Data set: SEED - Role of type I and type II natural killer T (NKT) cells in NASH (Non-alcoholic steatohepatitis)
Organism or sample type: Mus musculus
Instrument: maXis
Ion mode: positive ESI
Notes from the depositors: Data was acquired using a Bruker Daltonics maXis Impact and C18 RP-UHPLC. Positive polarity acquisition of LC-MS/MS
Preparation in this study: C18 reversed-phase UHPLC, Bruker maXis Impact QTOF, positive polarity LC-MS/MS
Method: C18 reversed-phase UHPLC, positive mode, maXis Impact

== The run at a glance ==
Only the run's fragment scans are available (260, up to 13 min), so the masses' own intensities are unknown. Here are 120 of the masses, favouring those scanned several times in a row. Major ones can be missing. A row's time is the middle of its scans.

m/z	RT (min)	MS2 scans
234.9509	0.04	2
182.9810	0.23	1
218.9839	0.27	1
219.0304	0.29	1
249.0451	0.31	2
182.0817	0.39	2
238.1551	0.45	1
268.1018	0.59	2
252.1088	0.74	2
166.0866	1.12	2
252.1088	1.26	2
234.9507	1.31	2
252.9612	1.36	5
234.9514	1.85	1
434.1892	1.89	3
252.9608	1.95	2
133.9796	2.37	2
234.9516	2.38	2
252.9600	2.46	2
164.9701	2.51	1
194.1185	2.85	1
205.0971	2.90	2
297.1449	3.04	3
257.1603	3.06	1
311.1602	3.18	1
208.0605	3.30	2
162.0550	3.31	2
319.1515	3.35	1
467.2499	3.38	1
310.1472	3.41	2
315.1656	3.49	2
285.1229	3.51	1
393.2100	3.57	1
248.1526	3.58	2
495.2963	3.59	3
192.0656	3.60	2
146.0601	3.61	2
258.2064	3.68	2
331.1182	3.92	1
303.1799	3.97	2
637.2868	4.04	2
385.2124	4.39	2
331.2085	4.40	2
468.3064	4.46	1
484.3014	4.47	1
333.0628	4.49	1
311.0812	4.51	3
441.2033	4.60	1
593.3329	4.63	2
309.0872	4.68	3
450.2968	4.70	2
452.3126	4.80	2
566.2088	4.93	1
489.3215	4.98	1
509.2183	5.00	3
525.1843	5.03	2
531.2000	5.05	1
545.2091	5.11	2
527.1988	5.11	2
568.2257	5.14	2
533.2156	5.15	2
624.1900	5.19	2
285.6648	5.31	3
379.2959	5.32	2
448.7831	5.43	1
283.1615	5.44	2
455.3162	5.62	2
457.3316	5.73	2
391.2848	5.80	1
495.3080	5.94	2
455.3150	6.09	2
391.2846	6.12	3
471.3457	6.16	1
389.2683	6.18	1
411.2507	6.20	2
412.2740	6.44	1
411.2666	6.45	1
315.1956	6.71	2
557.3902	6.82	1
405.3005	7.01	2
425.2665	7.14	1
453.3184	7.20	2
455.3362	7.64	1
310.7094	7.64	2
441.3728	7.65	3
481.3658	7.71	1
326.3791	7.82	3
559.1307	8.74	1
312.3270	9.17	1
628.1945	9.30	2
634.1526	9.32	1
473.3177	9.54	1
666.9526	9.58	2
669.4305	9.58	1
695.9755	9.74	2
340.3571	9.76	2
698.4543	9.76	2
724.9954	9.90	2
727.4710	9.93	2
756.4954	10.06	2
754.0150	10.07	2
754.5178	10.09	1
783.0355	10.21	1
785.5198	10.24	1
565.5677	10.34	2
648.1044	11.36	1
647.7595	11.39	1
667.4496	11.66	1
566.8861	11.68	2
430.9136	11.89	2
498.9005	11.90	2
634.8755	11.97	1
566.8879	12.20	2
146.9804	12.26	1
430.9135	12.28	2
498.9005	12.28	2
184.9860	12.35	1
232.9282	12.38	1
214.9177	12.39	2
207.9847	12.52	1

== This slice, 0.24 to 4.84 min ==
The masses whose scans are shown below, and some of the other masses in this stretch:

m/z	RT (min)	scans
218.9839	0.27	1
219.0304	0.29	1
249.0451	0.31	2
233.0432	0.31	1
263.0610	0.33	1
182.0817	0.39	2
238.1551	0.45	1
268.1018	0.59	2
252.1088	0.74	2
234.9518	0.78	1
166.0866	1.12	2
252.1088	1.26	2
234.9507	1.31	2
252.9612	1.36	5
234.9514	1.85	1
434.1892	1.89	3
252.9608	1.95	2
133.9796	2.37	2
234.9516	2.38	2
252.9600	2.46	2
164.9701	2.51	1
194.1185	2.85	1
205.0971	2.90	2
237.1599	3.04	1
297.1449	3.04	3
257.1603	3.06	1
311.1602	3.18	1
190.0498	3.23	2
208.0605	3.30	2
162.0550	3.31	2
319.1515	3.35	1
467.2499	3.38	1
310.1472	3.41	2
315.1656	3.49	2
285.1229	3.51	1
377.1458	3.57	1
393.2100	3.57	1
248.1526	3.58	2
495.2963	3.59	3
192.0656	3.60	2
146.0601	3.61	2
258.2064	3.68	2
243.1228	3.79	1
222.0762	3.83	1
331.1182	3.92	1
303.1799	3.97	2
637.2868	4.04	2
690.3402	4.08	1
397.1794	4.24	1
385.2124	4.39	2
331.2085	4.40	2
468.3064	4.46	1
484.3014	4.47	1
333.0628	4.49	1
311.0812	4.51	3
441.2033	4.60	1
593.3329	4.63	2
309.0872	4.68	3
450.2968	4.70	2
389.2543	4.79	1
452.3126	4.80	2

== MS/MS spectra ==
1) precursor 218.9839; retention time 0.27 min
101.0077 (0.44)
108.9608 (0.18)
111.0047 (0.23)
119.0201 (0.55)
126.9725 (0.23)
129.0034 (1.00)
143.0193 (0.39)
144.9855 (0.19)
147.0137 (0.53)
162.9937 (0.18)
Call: Likely inorganic or metal-containing ion. This scan alone may not settle the call.

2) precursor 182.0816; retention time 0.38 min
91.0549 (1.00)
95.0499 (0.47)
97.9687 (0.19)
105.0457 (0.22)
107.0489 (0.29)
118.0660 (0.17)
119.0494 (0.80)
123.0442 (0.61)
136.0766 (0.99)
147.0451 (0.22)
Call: Level 3: C9H11NO3 | [M+H]+ | Tyrosine or isomer | NC(Cc1ccc(O)cc1)C(=O)O. Class: Organic acids and derivatives / Carboxylic acids and derivatives.
Fragment ions:
- m/z 147.0451 C9H7O2+ loss of H2O + NH3
- m/z 136.0766 C8H10NO+ loss of CH2O2
- m/z 123.0442 C7H7O2+ loss of C2H5NO
- m/z 119.0494 C8H7O+ loss of CH5NO2
- m/z 118.0660 C8H8N+ loss of CH2O2 + H2O
- m/z 107.0489 C7H7O+ loss of C2H5NO2
- m/z 95.0499 C6H7O+ loss of C3H5NO2
- m/z 91.0549 C7H7+ loss of C2H5NO3

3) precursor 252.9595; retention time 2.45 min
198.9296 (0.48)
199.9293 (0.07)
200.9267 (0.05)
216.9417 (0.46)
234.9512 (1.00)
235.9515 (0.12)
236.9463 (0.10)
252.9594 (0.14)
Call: Likely inorganic or metal-containing ion.

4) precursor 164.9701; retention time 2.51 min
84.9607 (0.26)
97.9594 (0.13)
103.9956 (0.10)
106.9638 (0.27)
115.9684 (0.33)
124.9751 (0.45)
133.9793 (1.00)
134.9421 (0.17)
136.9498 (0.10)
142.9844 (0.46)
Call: Likely inorganic or metal-containing ion.

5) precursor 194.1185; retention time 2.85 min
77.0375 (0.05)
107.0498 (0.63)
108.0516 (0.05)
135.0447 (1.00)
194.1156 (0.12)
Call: Ion formula C11H16NO2+; adduct and structure open.
Fragment ions:
- m/z 194.1156 C11H16NO2+ (precursor)
- m/z 135.0447 C8H7O2+ loss of C3H9N
- m/z 107.0498 C7H7O+ loss of C4H9NO
Chance of each structure:
- 14% (4-carboxyphenyl)methyl-trimethylazanium, C[N+](C)(C)Cc1ccc(C(=O)O)cc1 as [M]+
- 3% 2-phenyl-2-(trimethylazaniumyl)acetate, C[N+](C)(C)C(C(=O)[O-])c1ccccc1 as [M+H]+
- 3% C[N+](C)(C)CC(=O)c1ccc(O)cc1 as [M]+ (in silico)
- 80% other

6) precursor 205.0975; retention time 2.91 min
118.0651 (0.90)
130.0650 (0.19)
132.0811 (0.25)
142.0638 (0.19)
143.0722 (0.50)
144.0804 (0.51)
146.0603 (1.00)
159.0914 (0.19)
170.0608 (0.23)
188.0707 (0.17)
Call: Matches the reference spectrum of Tryptophan. Formula C11H12N2O2, ion [M+H]+, structure NC(Cc1c[nH]c2ccccc12)C(=O)O. Regioisomers cannot be ruled out by MS2. Belongs to Organoheterocyclic compounds / Indoles and derivatives.
Fragment ions:
- m/z 188.0707 C11H10NO2+ loss of NH3
- m/z 170.0608 C11H8NO+ loss of H2O + NH3
- m/z 159.0914 C10H11N2+ tryptophan immonium
- m/z 146.0603 C9H8NO+ loss of C2H5NO
- m/z 144.0804 C10H10N+ loss of CH3NO2
- m/z 143.0722 C10H9N+•
- m/z 132.0811 C9H10N+ (*Cc1c[nH]c2ccccc12)
- m/z 130.0650 C9H8N+ indolylmethyl (quinolinium)
- m/z 118.0651 C8H8N+ (*c1c[nH]c2ccccc12)

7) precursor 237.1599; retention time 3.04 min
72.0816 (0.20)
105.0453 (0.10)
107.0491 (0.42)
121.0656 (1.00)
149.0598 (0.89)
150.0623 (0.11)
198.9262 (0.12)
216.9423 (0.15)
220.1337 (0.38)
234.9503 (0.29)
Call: Ion C13H21N2O2+, likely [M+H]+ of C13H20N2O2; structure open. Class: Benzene and substituted derivatives.
Fragment ions:
- m/z 220.1337 C13H18NO2+ loss of NH3
- m/z 149.0598 C9H9O2+ loss of C4H12N2
- m/z 121.0656 C8H9O+
- m/z 107.0491 C7H7O+
- m/z 105.0453 C6H5N2+
- m/z 72.0816 C4H10N+
Chance of each structure for C13H20N2O2 [M+H]+:
- 17% NCCCCNC(=O)CCc1cccc(O)c1 (in silico)
- 5% N-(4-aminobutyl)-3-(2-hydroxyphenyl)propanamide, NCCCCNC(=O)CCc1ccccc1O
- 78% other

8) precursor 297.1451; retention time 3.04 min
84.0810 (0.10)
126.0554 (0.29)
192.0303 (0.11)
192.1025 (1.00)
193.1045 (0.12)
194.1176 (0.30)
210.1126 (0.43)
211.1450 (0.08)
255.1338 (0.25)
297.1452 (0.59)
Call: Ion C14H21N2O5+, likely [M+H]+ of C14H20N2O5; structure open. Class: Carboxylic acids and derivatives.
Fragment ions:
- m/z 297.1452 C14H21N2O5+ (precursor)
- m/z 255.1338 C12H19N2O4+ loss of C2H2O
- m/z 211.1450 C11H19N2O2+ loss of C3H2O3
- m/z 210.1126 C11H16NO3+ loss of C3H5NO2
- m/z 194.1176 C11H16NO2+
- m/z 192.1025 C11H14NO2+
- m/z 126.0554 C6H8NO2+
- m/z 84.0810 C5H10N+
Chance of each structure for C14H20N2O5 [M+H]+:
- 7% CC(=O)NC(CCCCn1cc(O)c(=O)cc1C)C(=O)O (in silico)
- 5% CC(=O)NC(CCCCn1ccc(=O)c(O)c1C)C(=O)O (in silico)
- 4% CC(=O)NC(CCCCNCC(=O)c1ccco1)C(=O)O (in silico)
- 84% other

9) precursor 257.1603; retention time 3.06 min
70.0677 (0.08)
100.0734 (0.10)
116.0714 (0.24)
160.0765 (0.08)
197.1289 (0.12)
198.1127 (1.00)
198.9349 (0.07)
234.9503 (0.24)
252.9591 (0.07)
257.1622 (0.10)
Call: Low-mass fragments fit 116.0714 C5H10NO2+.

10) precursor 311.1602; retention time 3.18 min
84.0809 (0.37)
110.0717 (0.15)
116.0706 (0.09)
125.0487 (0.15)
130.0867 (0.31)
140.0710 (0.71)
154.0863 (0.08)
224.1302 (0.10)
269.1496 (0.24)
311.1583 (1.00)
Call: Ion C15H23N2O5+, likely [M+H]+ of C15H22N2O5; structure open.
Fragment ions:
- m/z 269.1496 C13H21N2O4+ loss of C2H2O
- m/z 154.0863 C8H12NO2+
- m/z 140.0710 C7H10NO2+
- m/z 130.0867 C6H12NO2+
- m/z 116.0706 C5H10NO2+
- m/z 84.0809 C5H10N+

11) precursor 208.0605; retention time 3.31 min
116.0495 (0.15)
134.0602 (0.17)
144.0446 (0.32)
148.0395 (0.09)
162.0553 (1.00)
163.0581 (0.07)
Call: Ion C10H10NO4+, likely [M+H]+ of C10H9NO4; structure open.
Fragment ions:
- m/z 162.0553 C9H8NO2+ loss of CH2O2
- m/z 148.0395 C8H6NO2+ loss of C2H4O2
- m/z 144.0446 C9H6NO+ loss of CH2O2 + H2O
- m/z 134.0602 C8H8NO+ loss of C2H2O3
- m/z 116.0495 C8H6N+ loss of C2H4O4
Chance of each structure for C10H9NO4 [M+H]+:
- 14% 2-(7-hydroxy-2-oxo-1,3-dihydroindol-3-yl)acetic acid, O=C(O)CC1C(=O)Nc2c(O)cccc21
- 5% 2-(6-hydroxy-2-oxo-1,3-dihydroindol-3-yl)acetic acid, O=C(O)CC1C(=O)Nc2cc(O)ccc21
- 3% 2-(5-hydroxy-2-oxo-1,3-dihydroindol-3-yl)acetic acid, O=C(O)CC1C(=O)Nc2ccc(O)cc21 (in silico)
- 78% other

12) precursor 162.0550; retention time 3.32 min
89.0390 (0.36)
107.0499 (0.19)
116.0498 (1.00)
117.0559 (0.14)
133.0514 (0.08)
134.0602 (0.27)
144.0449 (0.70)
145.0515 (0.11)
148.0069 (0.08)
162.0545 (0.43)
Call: Ion formula C9H8NO2+; adduct and structure open.
Fragment ions:
- m/z 162.0545 C9H8NO2+ (precursor)
- m/z 145.0515 C9H7NO+•
- m/z 144.0449 C9H6NO+ loss of H2O
- m/z 134.0602 C8H8NO+ loss of CO
- m/z 116.0498 C8H6N+ loss of CH2O2
- m/z 107.0499 C7H7O+ loss of C2HNO
- m/z 89.0390 C7H5+ loss of C2H3NO2

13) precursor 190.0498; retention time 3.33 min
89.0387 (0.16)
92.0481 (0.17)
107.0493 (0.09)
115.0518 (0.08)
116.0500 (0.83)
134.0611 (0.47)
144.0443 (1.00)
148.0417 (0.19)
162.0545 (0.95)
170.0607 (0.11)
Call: Elutes with scan 11, and together they fit one molecule, C10H9NO4, as [M+H]+ there and [M+H-H2O]+ here. So this ion is probably C10H8NO3+.
Fragment ions:
- m/z 162.0545 C9H8NO2+ loss of CO
- m/z 144.0443 C9H6NO+ loss of CH2O2
- m/z 134.0611 C8H8NO+ loss of C2O2
- m/z 116.0500 C8H6N+ loss of C2H2O3
- m/z 107.0493 C7H7O+ loss of C3HNO2
- m/z 89.0387 C7H5+

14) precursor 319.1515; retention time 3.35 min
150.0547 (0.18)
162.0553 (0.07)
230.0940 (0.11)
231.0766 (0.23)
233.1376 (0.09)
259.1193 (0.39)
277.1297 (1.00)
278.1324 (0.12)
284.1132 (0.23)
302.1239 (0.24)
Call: Tentative composition C14H19N6O3+. This scan alone may not settle the call.
Fragment ions:
- m/z 302.1239 C14H16N5O3+ loss of NH3
- m/z 284.1132 C14H14N5O2+ loss of H2O + NH3
- m/z 277.1297 C13H17N4O3+ loss of CH2N2
- m/z 259.1193 C13H15N4O2+ loss of CH4N2O
- m/z 231.0766 C12H11N2O3+ loss of C2H8N4
- m/z 162.0553 C9H8NO2+
- m/z 150.0547 C8H8NO2+

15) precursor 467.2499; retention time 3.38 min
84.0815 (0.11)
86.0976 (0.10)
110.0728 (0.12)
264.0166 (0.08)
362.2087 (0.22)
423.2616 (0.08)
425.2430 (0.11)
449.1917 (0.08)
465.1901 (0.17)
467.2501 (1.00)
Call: Neutral losses: CO2 to 423.2616. Low-mass fragments fit 84.0815 C5H10N+.

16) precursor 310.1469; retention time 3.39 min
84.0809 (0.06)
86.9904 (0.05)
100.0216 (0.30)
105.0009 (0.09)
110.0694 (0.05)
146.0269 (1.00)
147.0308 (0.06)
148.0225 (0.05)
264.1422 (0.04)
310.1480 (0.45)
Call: Tentative composition C16H24NO3S+. This scan alone may not settle the call.
Fragment ions:
- m/z 310.1480 C16H24NO3S+ (precursor)
- m/z 264.1422 C15H22NOS+ loss of CH2O2
- m/z 148.0225 C8H6NS+
- m/z 146.0269 C5H8NO2S+
- m/z 105.0009 C3H5O2S+
- m/z 100.0216 C4H6NS+
- m/z 86.9904 C3H3OS+
- m/z 84.0809 C5H10N+
Chance of each structure for C16H23NO3S [M+H]+:
- 21% CCC(C)(C)c1ccc(OCC2NC(C(=O)O)CS2)cc1
- 4% Cc1ccc(C(C)(C)C)c(OCC2NC(C(=O)O)CS2)c1
- 75% other

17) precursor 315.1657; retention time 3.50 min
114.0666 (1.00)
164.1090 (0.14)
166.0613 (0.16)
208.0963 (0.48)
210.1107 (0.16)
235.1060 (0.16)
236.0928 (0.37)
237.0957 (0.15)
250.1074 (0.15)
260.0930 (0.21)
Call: No annotation.

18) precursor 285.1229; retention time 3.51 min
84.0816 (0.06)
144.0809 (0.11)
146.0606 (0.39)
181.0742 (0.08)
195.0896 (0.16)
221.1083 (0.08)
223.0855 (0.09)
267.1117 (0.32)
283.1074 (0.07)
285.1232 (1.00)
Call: Ion C16H17N2O3+, likely [M+H]+ of C16H16N2O3; structure open.
Fragment ions:
- m/z 285.1232 C16H17N2O3+ (precursor)
- m/z 267.1117 C16H15N2O2+ loss of H2O
- m/z 223.0855 C14H11N2O+ loss of C2H6O2
- m/z 221.1083 C15H13N2+ loss of CH2O2 + H2O
- m/z 195.0896 C10H13NO3+•
- m/z 181.0742 C9H11NO3+•
- m/z 146.0606 C9H8NO+
- m/z 144.0809 C10H10N+
- m/z 84.0816 C5H10N+

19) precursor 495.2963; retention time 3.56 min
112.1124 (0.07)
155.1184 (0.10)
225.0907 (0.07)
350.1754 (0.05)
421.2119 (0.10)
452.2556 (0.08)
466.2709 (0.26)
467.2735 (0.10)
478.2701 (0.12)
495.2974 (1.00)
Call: Ion C28H39N4O4+, likely [M+H]+ of C28H38N4O4; structure open. Class: Macrolactams.
Fragment ions:
- m/z 495.2974 C28H39N4O4+ (precursor)
- m/z 478.2701 C28H36N3O4+ loss of NH3
- m/z 466.2709 C27H36N3O4+ loss of CH3N
- m/z 452.2556 C26H34N3O4+ loss of C2H5N
- m/z 421.2119 C25H29N2O4+ loss of C3H10N2
- m/z 350.1754 C22H24NO3+
- m/z 225.0907 C15H13O2+
- m/z 155.1184 C8H15N2O+
- m/z 112.1124 C7H14N+
Chance of each structure for C28H38N4O4 [M+H]+:
- 17% O=C1CC2NCCCNCCCCN(CCCN1)C(=O)CCc1ccc(O)c(c1)Oc1ccc2cc1 (in silico)
- 83% other

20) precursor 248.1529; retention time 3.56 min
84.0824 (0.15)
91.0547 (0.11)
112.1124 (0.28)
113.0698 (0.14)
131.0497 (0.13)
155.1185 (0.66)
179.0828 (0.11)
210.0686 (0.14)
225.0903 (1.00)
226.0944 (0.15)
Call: Low-mass fragments fit 155.1185 C8H15N2O+, 112.1124 C7H14N+.

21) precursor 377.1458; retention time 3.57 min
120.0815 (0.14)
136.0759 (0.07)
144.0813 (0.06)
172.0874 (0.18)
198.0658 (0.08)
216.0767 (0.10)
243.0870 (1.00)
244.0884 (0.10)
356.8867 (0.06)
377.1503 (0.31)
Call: Best structure, with high confidence: Riboflavin, Cc1cc2nc3c(=O)[nH]c(=O)nc-3n(CC(O)C(O)C(O)CO)c2cc1C (C17H20N4O6, [M+H]+). Class: Pteridines and derivatives.
Fragment ions:
- m/z 377.1503 C17H21N4O6+ (precursor)
- m/z 216.0767 C11H10N3O2+
- m/z 198.0658 C11H8N3O+
- m/z 172.0874 C10H10N3+
- m/z 144.0813 C10H10N+
- m/z 136.0759 C8H10NO+
- m/z 120.0815 C8H10N+
Chance of each structure for C17H20N4O6 [M+H]+:
- 92% Riboflavin, Cc1cc2nc3c(=O)[nH]c(=O)nc-3n(CC(O)C(O)C(O)CO)c2cc1C
- 8% other

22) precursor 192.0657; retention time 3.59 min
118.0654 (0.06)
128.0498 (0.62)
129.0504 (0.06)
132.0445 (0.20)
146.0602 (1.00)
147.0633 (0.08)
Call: [M+H]+ of (2-oxo-2,3-dihydro-1H-indol-3-yl)acetic acid (C10H9NO3); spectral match. O=C(O)CC1C(=O)Nc2ccccc21 The spectrum does not separate it from 2-oxo-1,2,3,4-tetrahydroquinoline-4-carboxylic acid (O=C1CC(C(=O)O)c2ccccc2N1).
Fragment ions:
- m/z 146.0602 C9H8NO+ loss of CH2O2
- m/z 132.0445 C8H6NO+ loss of C2H4O2
- m/z 128.0498 C9H6N+ loss of CH2O2 + H2O
- m/z 118.0654 C8H8N+ loss of C2H2O3

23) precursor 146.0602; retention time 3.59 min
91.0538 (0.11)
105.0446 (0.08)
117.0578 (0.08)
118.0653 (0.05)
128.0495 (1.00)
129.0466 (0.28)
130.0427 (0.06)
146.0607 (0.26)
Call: Ion formula C9H8NO+; adduct and structure open. Class: Isoquinolines and derivatives. May be an in-source fragment.
Fragment ions:
- m/z 146.0607 C9H8NO+ (precursor)
- m/z 128.0495 C9H6N+ loss of H2O
- m/z 118.0653 C8H8N+ loss of CO
- m/z 91.0538 C7H7+ loss of C2HNO

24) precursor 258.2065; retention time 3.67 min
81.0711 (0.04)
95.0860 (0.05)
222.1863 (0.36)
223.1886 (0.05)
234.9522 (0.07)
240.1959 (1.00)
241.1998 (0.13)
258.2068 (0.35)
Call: Ion C14H28NO3+, likely [M+H]+ of C14H27NO3; structure open.
Fragment ions:
- m/z 258.2068 C14H28NO3+ (precursor)
- m/z 240.1959 C14H26NO2+ loss of H2O
- m/z 222.1863 C14H24NO+ loss of 2 H2O
- m/z 95.0860 C7H11+
Chance of each structure for C14H27NO3 [M+H]+:
- 21% CC1NC(CCCCCCCC(=O)O)CCC1O
- 79% other

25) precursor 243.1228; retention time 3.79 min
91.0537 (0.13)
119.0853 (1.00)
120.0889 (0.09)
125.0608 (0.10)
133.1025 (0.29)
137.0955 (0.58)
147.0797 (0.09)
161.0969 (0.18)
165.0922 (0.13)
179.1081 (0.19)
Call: Ion C12H19O5+, likely [M+H]+ of C12H18O5; structure open.
Fragment ions:
- m/z 161.0969 C11H13O+
- m/z 147.0797 C10H11O+
- m/z 137.0955 C9H13O+
- m/z 125.0608 C7H9O2+
- m/z 119.0853 C9H11+
- m/z 91.0537 C7H7+

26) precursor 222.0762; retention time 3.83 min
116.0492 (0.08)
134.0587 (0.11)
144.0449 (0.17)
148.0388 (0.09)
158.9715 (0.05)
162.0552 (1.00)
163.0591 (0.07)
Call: Ion C11H12NO4+, likely [M+H]+ of C11H11NO4; structure open. Class: Indoles and derivatives.
Fragment ions:
- m/z 162.0552 C9H8NO2+ loss of C2H4O2
- m/z 148.0388 C8H6NO2+ loss of C3H6O2
- m/z 144.0449 C9H6NO+ loss of C2H6O3
- m/z 116.0492 C8H6N+
Chance of each structure for C11H11NO4 [M+H]+:
- 11% Methyl 5-hydroxyoxindole-3-acetate, COC(=O)CC1C(=O)Nc2ccc(O)cc21
- 5% 3,5-dihydroxy-3-(2-oxopropyl)-1H-indol-2-one, CC(=O)CC1(O)C(=O)Nc2ccc(O)cc21
- 84% other

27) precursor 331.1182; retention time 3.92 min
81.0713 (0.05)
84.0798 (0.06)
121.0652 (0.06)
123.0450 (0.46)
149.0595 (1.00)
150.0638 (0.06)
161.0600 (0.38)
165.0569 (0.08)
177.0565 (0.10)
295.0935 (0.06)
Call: Ion C18H19O6+, likely [M+H]+ of C18H18O6; structure open.
Fragment ions:
- m/z 161.0600 C10H9O2+
- m/z 149.0595 C9H9O2+
- m/z 123.0450 C7H7O2+
- m/z 121.0652 C8H9O+
Chance of each structure for C18H18O6 [M+H]+:
- 13% 3,4-bis[(3,4-dihydroxyphenyl)methyl]oxolan-2-one, O=C1OCC(Cc2ccc(O)c(O)c2)C1Cc1ccc(O)c(O)c1
- 6% O=C1OCC(Cc2cc(O)cc(O)c2)C1Cc1cc(O)cc(O)c1 (in silico)
- 81% other

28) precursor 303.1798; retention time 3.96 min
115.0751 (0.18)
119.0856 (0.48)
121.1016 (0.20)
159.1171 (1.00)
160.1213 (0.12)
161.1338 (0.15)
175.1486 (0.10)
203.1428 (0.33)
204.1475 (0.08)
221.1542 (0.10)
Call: Tentative composition C15H27O6+.
Fragment ions:
- m/z 221.1542 C14H21O2+
- m/z 203.1428 C14H19O+
- m/z 175.1486 C13H19+
- m/z 159.1171 C12H15+
- m/z 121.1016 C9H13+
- m/z 119.0856 C9H11+
- m/z 115.0751 C6H11O2+

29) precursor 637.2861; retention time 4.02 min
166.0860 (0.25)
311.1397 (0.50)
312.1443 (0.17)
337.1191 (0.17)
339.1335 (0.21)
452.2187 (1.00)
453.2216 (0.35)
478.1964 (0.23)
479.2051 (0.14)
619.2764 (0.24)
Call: Ion C33H41N4O9+, likely [M+H]+ of C33H40N4O9; structure open.
Fragment ions:
- m/z 619.2764 C33H39N4O8+ loss of H2O
- m/z 478.1964 C26H28N3O6+
- m/z 452.2187 C25H30N3O5+
- m/z 339.1335 C19H19N2O4+
- m/z 337.1191 C19H17N2O4+
- m/z 311.1397 C18H19N2O3+
- m/z 166.0860 C9H12NO2+
Chance of each structure for C33H40N4O9 [M+H]+:
- 6% CC1=C(CCC(=O)O)C(=Cc2[nH]c(CC3NC(=O)C(C(O)CO)=C3C)c(C)c2CCC(=O)O)N=C1C=C1NC(=O)C(C)=C1CCO (in silico)
- 4% Cc1c(C=O)[nH]c(Cc2[nH]c3c(c2C)C(=O)C(C(=O)O)C3c2[nH]c(CC3NC(=O)C(CO)C3C)c(C)c2CCC(=O)O)c1CCO (in silico)
- 90% other

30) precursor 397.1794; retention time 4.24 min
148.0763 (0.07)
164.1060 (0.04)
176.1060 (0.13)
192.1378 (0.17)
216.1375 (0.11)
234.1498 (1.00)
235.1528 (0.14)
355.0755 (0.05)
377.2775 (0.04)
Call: Tentative composition C19H29N2O5S+. Class: Carboxylic acids and derivatives.
Fragment ions:
- m/z 234.1498 C14H20NO2+
- m/z 216.1375 C14H18NO+
- m/z 192.1378 C12H18NO+
- m/z 148.0763 C9H10NO+

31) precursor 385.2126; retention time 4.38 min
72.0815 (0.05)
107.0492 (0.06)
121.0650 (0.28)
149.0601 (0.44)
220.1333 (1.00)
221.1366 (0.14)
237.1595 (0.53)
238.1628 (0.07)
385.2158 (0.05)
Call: Ion formula C22H29N2O4+; adduct and structure open.
Fragment ions:
- m/z 385.2158 C22H29N2O4+ (precursor)
- m/z 237.1595 C13H21N2O2+
- m/z 220.1333 C13H18NO2+
- m/z 149.0601 C9H9O2+
- m/z 121.0650 C8H9O+
- m/z 107.0492 C7H7O+
- m/z 72.0815 C4H10N+

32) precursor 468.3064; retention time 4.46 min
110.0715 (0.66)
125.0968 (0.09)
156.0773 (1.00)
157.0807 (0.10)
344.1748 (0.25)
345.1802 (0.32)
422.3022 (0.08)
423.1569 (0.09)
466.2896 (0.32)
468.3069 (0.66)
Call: Tentative composition C24H42N3O6+. This scan alone may not settle the call.
Fragment ions:
- m/z 468.3069 C24H42N3O6+ (precursor)
- m/z 422.3022 C23H40N3O4+ loss of CH2O2
- m/z 156.0773 C6H10N3O2+
- m/z 125.0968 C8H13O+
- m/z 110.0715 C5H8N3+

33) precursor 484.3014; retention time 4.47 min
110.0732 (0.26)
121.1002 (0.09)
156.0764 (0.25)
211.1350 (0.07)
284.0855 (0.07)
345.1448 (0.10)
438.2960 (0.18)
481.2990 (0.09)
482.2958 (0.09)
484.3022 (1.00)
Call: Neutral losses: CH2O2 to 438.2960. Low-mass fragments fit 156.0764 C6H10N3O2+.

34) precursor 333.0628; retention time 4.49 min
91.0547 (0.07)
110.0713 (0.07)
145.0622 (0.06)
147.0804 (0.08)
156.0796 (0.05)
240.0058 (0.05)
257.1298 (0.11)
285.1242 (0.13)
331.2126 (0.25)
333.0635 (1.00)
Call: Ion formula C12H14N4NaO4S+; adduct and structure open. Another ion of the same compound would help confirm this.

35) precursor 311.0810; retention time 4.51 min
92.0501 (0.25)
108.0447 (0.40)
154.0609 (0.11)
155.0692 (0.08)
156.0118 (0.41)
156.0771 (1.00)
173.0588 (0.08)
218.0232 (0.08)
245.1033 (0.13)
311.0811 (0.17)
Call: Likely Sulfadimethoxine, COc1cc(NS(=O)(=O)c2ccc(N)cc2)nc(OC)n1 (C12H14N4O4S, [M+H]+). Class: Benzene and substituted derivatives.
Fragment ions:
- m/z 311.0811 C12H15N4O4S+ (precursor)
- m/z 245.1033 C12H13N4O2+ loss of H2O2S
- m/z 218.0232 C6H8N3O4S+ (*S(=O)(=O)Nc1cc(OC)nc(OC)n1)
- m/z 156.0771 C6H10N3O2+ (*Nc1cc(OC)nc(OC)n1)
- m/z 156.0118 C6H6NO2S+ (*S(=O)(=O)c1ccc(N)cc1)
- m/z 154.0609 C6H8N3O2+ (*Nc1cc(OC)nc(OC)n1)
- m/z 108.0447 C6H6NO+
- m/z 92.0501 C6H6N+ (*c1ccc(N)cc1)
Chance of each structure for C12H14N4O4S [M+H]+:
- 79% Sulfadimethoxine, COc1cc(NS(=O)(=O)c2ccc(N)cc2)nc(OC)n1
- 9% sulphamoprine, COc1cc(OC)nc(NS(=O)(=O)c2ccc(N)cc2)n1
- 5% Sulfadoxine, COc1ncnc(NS(=O)(=O)c2ccc(N)cc2)c1OC
- 7% other

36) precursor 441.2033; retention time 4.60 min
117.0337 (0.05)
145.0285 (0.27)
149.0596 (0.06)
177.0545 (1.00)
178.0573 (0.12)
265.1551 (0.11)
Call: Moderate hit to Diferuloyl putrescine, COc1cc(C=CC(=O)NCCCCNC(=O)C=Cc2ccc(O)c(OC)c2)ccc1O; C24H28N2O6 as [M+H]+. The formula is firmer than the structure. Class: Benzenoids > Phenols.
Fragment ions:
- m/z 265.1551 C14H21N2O3+
- m/z 177.0545 C10H9O3+
- m/z 149.0596 C9H9O2+
- m/z 145.0285 C9H5O2+
- m/z 117.0337 C8H5O+

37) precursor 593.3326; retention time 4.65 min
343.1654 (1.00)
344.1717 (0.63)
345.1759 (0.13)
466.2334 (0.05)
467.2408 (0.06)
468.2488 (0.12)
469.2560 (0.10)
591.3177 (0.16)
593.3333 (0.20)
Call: Ion C33H45N4O6+, likely [M+H]+ of C33H44N4O6; structure open. Class: Tetrapyrroles and derivatives.
Fragment ions:
- m/z 593.3333 C33H45N4O6+ (precursor)
- m/z 468.2488 C26H34N3O5+
- m/z 467.2408 C28H35O6+
- m/z 466.2334 C26H32N3O5+
- m/z 344.1717 C19H24N2O4+•
- m/z 343.1654 C19H23N2O4+
Chance of each structure for C33H44N4O6 [M+H]+:
- 12% CCC1=C(C)C(=O)NC1CC1=NC(=Cc2[nH]c(CC3NC(=O)C(CC)C3C)c(C)c2CCC(=O)O)C(CCC(=O)O)=C1C (in silico)
- 4% CCC=C(C)C(Cc1[nH]c(C=C2N=C(CC3NC(=O)C(C)=C3CC)C(C)=C2CCC(=O)O)c(CCC(=O)O)c1C)NC=O
- 84% other

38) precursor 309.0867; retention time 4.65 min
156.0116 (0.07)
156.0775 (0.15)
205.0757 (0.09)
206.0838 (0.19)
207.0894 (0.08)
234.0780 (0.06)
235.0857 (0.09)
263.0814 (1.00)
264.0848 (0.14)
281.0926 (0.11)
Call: Likely Flazin, O=C(O)c1cc2c([nH]c3ccccc32)c(-c2ccc(CO)o2)n1 (C17H12N2O4, [M+H]+).
Fragment ions:
- m/z 281.0926 C16H13N2O3+ loss of CO
- m/z 263.0814 C16H11N2O2+ loss of CH2O2
- m/z 235.0857 C15H11N2O+ loss of C2H2O3
- m/z 206.0838 C14H10N2+•
- m/z 205.0757 C14H9N2+
Chance of each structure for C17H12N2O4 [M+H]+:
- 80% Flazin, O=C(O)c1cc2c([nH]c3ccccc32)c(-c2ccc(CO)o2)n1
- 20% other

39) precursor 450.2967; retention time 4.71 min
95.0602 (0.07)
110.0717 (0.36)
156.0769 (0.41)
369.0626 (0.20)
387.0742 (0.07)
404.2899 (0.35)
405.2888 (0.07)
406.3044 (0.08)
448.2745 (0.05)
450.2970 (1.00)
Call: Ion C24H40N3O5+, likely [M+H]+ of C24H39N3O5; structure open. Class: Carboxylic acids and derivatives.
Fragment ions:
- m/z 450.2970 C24H40N3O5+ (precursor)
- m/z 406.3044 C23H40N3O3+ loss of CO2
- m/z 404.2899 C23H38N3O3+ loss of CH2O2
- m/z 156.0769 C6H10N3O2+
- m/z 110.0717 C5H8N3+
- m/z 95.0602 C5H7N2+

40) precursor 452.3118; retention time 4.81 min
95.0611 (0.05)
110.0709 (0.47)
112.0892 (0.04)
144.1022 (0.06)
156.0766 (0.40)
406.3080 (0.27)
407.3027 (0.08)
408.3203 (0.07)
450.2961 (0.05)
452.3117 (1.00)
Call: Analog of FA 18:2 amide of histidine; mass difference +34.0055, +H2O2. Likely C24H41N3O5, observed as [M+H]+. The formula is firmer than the structure.
Fragment ions:
- m/z 452.3117 C24H42N3O5+ (precursor)
- m/z 406.3080 C23H40N3O3+ loss of CH2O2
- m/z 156.0766 C6H10N3O2+
- m/z 110.0709 C5H8N3+
- m/z 95.0611 C5H7N2+

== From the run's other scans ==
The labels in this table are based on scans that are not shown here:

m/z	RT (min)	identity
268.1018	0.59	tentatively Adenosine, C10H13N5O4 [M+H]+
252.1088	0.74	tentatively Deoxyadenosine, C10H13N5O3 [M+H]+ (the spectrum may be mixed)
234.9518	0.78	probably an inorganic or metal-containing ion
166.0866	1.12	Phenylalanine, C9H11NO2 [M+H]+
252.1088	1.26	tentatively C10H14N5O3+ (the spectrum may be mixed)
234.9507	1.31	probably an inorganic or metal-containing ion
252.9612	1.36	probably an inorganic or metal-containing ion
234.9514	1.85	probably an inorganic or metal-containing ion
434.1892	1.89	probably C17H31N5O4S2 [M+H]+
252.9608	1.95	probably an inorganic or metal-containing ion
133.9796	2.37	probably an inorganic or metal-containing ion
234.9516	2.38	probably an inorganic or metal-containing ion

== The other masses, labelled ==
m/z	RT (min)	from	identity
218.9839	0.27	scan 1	probably an inorganic or metal-containing ion
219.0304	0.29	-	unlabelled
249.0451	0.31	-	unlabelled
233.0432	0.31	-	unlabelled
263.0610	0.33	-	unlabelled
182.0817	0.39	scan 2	tentatively Tyrosine or an isomer, C9H11NO3 [M+H]+
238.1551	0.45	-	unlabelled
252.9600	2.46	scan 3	probably an inorganic or metal-containing ion
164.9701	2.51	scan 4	probably an inorganic or metal-containing ion
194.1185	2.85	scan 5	C11H16NO2+
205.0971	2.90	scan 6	putatively Tryptophan, C11H12N2O2 [M+H]+
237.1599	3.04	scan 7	probably C13H20N2O2 [M+H]+
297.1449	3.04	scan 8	probably C14H20N2O5 [M+H]+
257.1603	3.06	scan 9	unlabelled
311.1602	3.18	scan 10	probably C15H22N2O5 [M+H]+
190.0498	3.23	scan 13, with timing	probably [M+H-H2O]+ of the molecule that gives 208.0605 (C10H9NO4)
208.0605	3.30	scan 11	probably C10H9NO4 [M+H]+
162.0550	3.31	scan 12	C9H8NO2+
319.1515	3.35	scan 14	tentatively C14H19N6O3+
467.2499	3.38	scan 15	unlabelled
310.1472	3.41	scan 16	tentatively C16H24NO3S+
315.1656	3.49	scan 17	unlabelled
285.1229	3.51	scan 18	probably C16H16N2O3 [M+H]+
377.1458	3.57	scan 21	Riboflavin, C17H20N4O6 [M+H]+
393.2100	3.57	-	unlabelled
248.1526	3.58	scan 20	unlabelled
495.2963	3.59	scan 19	probably C28H38N4O4 [M+H]+
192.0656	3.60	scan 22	putatively (2-oxo-2,3-dihydro-1H-indol-3-yl)acetic acid or an isomer, C10H9NO3 [M+H]+
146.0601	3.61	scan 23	C9H8NO+
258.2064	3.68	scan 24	probably C14H27NO3 [M+H]+
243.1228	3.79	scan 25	probably C12H18O5 [M+H]+
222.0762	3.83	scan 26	probably C11H11NO4 [M+H]+
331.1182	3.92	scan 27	probably C18H18O6 [M+H]+
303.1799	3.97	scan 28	tentatively C15H27O6+
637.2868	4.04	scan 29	probably C33H40N4O9 [M+H]+
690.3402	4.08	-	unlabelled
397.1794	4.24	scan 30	tentatively C19H29N2O5S+
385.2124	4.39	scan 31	C22H29N2O4+
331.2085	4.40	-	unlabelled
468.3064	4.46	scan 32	tentatively C24H42N3O6+
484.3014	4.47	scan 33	unlabelled
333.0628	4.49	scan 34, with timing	probably [M+Na]+ of the molecule that gives 311.0812 (likely Sulfadimethoxine), often an added standard
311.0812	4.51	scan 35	likely Sulfadimethoxine, C12H14N4O4S [M+H]+, often an added standard
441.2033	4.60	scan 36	tentatively Diferuloyl putrescine or an isomer, C24H28N2O6 [M+H]+
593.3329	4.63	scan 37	probably C33H44N4O6 [M+H]+
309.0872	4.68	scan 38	likely Flazin, C17H12N2O4 [M+H]+
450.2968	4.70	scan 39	probably C24H39N3O5 [M+H]+
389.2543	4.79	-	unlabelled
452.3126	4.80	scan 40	probably C24H41N3O5 [M+H]+

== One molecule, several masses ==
- At 3.30 min, 2 masses probably come from one molecule, C10H9NO4: 208.0605 [M+H]+ and 190.0498 [M+H-H2O]+.
- At 4.51 min, 2 masses probably come from one molecule, likely Sulfadimethoxine (C12H14N4O4S), often an added standard: 311.0812 [M+H]+ and 333.0628 [M+Na]+.